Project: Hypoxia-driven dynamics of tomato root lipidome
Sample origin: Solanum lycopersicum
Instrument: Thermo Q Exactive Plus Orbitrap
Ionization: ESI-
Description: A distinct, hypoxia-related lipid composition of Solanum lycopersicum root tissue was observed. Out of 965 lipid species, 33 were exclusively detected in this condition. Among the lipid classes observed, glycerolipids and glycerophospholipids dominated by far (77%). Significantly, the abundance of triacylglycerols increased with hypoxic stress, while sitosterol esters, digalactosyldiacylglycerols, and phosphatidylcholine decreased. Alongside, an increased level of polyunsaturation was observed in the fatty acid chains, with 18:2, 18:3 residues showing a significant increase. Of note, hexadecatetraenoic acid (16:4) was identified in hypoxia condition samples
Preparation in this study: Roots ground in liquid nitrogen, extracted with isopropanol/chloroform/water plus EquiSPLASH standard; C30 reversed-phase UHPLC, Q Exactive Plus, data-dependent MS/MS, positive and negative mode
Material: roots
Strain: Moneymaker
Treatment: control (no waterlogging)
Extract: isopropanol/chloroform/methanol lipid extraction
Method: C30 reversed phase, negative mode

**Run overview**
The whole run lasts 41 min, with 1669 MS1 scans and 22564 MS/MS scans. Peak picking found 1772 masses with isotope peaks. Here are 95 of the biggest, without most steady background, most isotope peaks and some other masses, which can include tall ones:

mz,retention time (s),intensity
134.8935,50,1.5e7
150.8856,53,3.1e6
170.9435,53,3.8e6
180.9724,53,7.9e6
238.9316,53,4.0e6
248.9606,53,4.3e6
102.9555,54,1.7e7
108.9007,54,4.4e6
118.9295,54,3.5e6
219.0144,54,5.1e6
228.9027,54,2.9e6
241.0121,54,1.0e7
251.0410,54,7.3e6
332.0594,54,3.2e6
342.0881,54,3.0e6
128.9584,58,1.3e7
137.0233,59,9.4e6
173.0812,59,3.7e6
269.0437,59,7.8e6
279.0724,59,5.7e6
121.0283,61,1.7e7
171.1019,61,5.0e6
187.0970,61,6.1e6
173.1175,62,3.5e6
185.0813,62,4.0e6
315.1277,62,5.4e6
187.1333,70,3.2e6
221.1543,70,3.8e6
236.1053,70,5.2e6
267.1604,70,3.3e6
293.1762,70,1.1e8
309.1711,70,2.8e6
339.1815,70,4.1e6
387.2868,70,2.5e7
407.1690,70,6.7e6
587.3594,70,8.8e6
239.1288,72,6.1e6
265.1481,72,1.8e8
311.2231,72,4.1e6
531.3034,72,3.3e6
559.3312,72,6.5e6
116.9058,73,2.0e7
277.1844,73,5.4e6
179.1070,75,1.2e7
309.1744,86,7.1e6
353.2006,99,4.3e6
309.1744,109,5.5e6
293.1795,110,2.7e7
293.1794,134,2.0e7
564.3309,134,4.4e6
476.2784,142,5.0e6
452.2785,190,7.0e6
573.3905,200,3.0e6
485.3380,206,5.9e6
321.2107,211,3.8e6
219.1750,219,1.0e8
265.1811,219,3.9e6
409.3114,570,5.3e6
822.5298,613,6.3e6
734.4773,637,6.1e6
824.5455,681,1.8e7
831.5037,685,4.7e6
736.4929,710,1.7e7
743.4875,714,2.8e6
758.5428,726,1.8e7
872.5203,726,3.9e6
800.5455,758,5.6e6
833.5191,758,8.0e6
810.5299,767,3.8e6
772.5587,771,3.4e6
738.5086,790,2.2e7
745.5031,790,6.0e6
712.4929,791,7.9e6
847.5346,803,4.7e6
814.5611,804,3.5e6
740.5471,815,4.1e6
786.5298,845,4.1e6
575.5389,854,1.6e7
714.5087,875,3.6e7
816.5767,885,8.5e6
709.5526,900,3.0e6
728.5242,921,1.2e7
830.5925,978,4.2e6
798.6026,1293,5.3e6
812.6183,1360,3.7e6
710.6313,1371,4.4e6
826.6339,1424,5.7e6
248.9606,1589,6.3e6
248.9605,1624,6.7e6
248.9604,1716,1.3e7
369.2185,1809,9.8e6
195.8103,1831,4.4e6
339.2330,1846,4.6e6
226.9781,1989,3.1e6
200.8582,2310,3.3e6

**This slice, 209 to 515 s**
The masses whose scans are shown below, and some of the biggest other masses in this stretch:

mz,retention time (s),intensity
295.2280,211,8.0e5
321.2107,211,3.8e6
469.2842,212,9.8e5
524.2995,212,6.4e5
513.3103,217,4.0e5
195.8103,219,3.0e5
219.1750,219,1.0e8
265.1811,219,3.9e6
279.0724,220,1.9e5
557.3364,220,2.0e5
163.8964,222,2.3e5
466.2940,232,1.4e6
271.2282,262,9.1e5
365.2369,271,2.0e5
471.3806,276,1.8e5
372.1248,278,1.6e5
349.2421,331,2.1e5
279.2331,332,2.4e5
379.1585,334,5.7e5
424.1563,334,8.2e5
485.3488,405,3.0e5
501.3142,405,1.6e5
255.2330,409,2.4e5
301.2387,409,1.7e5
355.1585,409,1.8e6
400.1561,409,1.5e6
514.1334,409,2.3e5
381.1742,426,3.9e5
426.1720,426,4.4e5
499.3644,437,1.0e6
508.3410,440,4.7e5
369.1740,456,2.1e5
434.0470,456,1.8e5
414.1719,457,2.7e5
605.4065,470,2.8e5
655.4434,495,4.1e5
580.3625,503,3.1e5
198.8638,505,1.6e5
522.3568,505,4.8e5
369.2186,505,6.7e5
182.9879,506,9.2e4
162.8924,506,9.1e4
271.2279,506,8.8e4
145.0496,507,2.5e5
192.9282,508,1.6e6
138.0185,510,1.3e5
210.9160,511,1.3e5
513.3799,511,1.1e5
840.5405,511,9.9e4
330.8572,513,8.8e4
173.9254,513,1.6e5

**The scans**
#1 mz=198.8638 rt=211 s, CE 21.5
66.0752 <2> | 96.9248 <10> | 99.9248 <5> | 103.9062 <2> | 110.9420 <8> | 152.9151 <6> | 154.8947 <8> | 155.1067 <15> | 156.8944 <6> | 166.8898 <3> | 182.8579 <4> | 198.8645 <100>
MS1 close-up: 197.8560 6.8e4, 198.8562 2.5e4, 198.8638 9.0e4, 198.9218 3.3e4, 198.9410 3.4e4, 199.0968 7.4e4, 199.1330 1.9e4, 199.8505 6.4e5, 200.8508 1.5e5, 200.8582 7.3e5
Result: Reads as inorganic or metal-containing ion. (p = 0.80) The spectrum may be mixed.

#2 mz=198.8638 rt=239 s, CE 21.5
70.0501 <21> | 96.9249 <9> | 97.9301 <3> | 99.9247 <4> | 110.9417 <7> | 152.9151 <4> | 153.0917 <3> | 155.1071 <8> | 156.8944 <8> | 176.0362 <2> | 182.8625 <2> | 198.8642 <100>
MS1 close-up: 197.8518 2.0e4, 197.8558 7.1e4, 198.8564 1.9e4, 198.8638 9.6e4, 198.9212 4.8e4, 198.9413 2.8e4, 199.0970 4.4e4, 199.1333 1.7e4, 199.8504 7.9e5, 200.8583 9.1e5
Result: Reads as inorganic or metal-containing ion. (p = 0.80) The spectrum may be mixed.

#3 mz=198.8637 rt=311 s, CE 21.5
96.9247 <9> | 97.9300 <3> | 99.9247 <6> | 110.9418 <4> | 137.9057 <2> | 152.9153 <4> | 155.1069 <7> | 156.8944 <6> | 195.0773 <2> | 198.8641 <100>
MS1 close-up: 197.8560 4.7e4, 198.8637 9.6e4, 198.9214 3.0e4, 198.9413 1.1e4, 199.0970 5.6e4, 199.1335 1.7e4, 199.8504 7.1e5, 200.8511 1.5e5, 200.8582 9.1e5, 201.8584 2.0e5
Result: Reads as inorganic or metal-containing ion. (p = 0.80) The spectrum may be mixed.

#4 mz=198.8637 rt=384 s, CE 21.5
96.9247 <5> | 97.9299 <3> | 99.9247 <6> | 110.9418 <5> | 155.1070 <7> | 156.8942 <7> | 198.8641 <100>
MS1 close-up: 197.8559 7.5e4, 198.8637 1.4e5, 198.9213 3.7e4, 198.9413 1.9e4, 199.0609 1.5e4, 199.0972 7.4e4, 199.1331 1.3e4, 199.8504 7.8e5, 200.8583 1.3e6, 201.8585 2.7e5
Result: Reads as inorganic or metal-containing ion. (p = 0.80) The spectrum may be mixed.

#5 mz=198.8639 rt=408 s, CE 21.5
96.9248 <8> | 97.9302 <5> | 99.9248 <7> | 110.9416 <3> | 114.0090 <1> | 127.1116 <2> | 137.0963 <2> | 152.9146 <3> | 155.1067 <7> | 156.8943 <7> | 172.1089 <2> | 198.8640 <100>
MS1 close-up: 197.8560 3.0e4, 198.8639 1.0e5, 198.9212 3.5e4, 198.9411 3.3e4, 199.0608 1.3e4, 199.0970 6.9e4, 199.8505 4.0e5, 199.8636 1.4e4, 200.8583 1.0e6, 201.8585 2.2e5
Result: Reads as inorganic or metal-containing ion. (p = 0.80) The spectrum may be mixed.

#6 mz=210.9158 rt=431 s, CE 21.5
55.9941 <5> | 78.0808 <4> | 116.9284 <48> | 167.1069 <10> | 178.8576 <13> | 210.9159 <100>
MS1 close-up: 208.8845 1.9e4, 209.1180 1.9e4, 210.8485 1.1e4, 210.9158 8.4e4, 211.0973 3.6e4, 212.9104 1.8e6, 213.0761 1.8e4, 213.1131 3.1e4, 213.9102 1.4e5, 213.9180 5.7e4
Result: Reads as inorganic or metal-containing ion. A better scan would help confirm this. (p = 0.78)

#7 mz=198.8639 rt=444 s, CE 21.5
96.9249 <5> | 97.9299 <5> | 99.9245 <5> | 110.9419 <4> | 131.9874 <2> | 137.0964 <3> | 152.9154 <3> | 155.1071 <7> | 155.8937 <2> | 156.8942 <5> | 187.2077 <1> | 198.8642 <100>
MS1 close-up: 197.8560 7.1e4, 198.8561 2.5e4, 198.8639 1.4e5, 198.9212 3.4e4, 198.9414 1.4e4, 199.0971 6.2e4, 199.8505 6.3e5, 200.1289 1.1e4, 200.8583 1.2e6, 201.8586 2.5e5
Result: Reads as inorganic or metal-containing ion. (p = 0.80)

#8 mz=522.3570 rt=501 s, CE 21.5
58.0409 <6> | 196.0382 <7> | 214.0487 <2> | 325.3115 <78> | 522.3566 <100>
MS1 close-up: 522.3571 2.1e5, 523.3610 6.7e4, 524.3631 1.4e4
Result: [M-H]- of LPE 21:0, C26H54NO7P (rule-based lipid annotation).
Peaks:
  196.0382: C5H11NO5P-
  325.3115: C21H41O2- loss of C5H12NO5P
  522.3566: C26H53NO7P- precursor

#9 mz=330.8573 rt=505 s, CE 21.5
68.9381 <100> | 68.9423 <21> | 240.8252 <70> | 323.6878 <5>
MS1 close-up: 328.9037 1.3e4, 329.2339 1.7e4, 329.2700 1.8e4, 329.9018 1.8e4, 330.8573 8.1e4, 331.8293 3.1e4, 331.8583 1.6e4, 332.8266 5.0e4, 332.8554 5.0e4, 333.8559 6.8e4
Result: Reads as inorganic or metal-containing ion. (p = 0.65)

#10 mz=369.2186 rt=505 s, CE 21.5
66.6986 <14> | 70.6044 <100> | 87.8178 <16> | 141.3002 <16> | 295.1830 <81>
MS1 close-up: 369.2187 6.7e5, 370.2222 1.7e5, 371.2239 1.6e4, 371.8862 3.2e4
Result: Ion formula probably C22H29N2O3-. A better scan would help confirm this. Some main peaks are unassigned, so the spectrum may be mixed.

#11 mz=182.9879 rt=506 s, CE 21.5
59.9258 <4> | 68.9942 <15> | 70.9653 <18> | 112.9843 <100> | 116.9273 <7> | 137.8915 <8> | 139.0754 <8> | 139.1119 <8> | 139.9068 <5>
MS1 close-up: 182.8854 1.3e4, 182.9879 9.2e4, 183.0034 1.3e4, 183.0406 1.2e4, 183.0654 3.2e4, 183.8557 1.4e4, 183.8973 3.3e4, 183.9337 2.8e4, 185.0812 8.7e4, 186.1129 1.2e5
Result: Reads as inorganic or metal-containing ion. (p = 0.80)

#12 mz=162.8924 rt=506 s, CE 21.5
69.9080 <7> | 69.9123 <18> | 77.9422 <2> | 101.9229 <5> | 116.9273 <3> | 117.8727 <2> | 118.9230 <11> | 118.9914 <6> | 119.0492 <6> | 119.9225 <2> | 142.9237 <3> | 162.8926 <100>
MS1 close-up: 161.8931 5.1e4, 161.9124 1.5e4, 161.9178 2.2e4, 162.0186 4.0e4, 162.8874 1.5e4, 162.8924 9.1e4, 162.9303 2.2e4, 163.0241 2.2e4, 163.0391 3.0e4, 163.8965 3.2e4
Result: Reads as inorganic or metal-containing ion. A better scan would help confirm this. (p = 0.78)

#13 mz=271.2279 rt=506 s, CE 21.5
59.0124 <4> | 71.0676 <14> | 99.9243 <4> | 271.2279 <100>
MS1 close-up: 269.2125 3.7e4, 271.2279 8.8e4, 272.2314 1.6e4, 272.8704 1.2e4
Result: Ion formula probably C16H31O3-. A better scan would help confirm this.

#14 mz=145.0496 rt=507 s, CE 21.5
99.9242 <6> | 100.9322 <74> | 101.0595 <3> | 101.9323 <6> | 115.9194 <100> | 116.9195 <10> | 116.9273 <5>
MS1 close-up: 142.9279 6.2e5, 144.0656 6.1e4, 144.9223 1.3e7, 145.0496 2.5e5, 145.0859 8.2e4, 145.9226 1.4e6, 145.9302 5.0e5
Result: Reads as inorganic or metal-containing ion. (p = 0.80) The spectrum may be mixed.

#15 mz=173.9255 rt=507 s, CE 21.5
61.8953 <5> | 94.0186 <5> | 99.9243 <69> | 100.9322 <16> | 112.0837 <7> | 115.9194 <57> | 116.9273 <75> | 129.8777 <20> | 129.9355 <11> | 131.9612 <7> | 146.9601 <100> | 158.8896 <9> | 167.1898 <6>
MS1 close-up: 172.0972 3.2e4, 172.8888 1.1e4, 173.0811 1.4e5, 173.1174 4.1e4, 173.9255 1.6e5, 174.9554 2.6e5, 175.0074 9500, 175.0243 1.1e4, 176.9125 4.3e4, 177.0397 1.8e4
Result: Reads as inorganic or metal-containing ion. (p = 0.80)

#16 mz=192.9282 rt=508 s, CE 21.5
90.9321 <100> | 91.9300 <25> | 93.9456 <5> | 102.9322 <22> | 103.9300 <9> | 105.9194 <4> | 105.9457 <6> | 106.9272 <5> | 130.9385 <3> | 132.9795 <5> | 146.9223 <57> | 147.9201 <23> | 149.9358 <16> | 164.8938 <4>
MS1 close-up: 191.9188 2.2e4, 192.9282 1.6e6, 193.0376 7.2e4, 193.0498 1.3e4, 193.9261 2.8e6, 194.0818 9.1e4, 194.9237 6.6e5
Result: Reads as inorganic or metal-containing ion. (p = 0.80)

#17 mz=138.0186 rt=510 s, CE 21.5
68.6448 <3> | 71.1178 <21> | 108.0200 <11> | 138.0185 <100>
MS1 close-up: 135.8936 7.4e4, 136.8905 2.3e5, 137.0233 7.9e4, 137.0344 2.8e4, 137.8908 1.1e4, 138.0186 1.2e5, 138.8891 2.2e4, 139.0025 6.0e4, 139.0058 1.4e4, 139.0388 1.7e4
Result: Reads as inorganic or metal-containing ion. A better scan would help confirm this. (p = 0.78)

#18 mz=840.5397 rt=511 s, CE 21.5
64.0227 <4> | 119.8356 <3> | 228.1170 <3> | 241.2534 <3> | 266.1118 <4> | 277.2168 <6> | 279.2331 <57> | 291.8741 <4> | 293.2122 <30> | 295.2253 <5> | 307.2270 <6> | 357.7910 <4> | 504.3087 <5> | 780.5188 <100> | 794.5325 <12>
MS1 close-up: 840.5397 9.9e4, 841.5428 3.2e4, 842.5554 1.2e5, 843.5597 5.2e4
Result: Ion formula C45H79NO11P-; adduct and structure open. (p = 0.99).
Peaks:
  277.2168: C18H29O2-
  279.2331: C18H31O2-
  293.2122: C18H29O3-
  307.2270: C19H31O3-
  504.3087: C25H47NO7P-
  780.5188: C43H75NO9P- loss of C2H4O2
  794.5325: C44H77NO9P- loss of CH2O2

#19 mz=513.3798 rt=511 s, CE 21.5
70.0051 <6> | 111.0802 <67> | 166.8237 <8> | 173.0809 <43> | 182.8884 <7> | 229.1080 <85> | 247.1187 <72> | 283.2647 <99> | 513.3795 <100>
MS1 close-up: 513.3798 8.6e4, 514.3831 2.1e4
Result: Ion formula C29H53O7-; adduct and structure open. (p = 0.97). Class: Glycerolipids.
Peaks:
  229.1080: C11H17O5-
  247.1187: C11H19O6-
  283.2647: C18H35O2-
  513.3795: C29H53O7- precursor

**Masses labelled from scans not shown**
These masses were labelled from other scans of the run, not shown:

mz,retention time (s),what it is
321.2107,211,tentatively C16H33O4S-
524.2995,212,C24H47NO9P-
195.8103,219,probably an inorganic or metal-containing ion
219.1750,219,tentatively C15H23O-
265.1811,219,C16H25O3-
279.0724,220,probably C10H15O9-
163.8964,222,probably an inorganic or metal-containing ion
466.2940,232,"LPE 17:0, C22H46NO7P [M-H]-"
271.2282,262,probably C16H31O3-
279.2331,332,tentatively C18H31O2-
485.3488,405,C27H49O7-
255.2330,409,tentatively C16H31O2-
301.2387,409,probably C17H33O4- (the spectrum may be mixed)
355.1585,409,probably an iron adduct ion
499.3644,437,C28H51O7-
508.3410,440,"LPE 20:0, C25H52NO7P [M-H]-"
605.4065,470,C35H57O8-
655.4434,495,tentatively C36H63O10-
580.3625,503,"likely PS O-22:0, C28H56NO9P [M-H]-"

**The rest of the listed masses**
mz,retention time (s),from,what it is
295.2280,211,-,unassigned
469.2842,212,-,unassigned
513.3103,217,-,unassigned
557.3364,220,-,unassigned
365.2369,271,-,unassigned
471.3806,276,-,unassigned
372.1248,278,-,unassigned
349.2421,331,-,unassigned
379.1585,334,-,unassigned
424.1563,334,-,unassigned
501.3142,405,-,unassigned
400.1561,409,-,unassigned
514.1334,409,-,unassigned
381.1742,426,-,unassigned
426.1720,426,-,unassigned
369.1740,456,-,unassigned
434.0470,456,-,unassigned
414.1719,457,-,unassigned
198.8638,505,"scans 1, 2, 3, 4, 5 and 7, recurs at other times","probably an inorganic or metal-containing ion (perhaps background, or a peak's tail)"
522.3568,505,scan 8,"LPE 21:0, C26H54NO7P [M-H]-"
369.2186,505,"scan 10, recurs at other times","tentatively C22H29N2O3- (the spectrum may be mixed) (perhaps background, or a peak's tail)"
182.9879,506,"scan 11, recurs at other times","probably an inorganic or metal-containing ion (perhaps background, or a peak's tail)"
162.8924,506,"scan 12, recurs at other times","probably an inorganic or metal-containing ion (perhaps background, or a peak's tail)"
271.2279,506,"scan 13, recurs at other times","tentatively C16H31O3- (perhaps background, or a peak's tail)"
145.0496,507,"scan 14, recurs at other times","probably an inorganic or metal-containing ion (perhaps background, or a peak's tail)"
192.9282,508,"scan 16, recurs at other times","probably an inorganic or metal-containing ion (perhaps background, or a peak's tail)"
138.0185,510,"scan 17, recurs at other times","probably an inorganic or metal-containing ion (perhaps background, or a peak's tail)"
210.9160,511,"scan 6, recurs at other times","probably an inorganic or metal-containing ion (perhaps background, or a peak's tail)"
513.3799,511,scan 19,C29H53O7-
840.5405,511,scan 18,C45H79NO11P-
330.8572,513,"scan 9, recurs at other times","probably an inorganic or metal-containing ion (perhaps background, or a peak's tail)"
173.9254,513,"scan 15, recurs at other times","probably an inorganic or metal-containing ion (perhaps background, or a peak's tail)"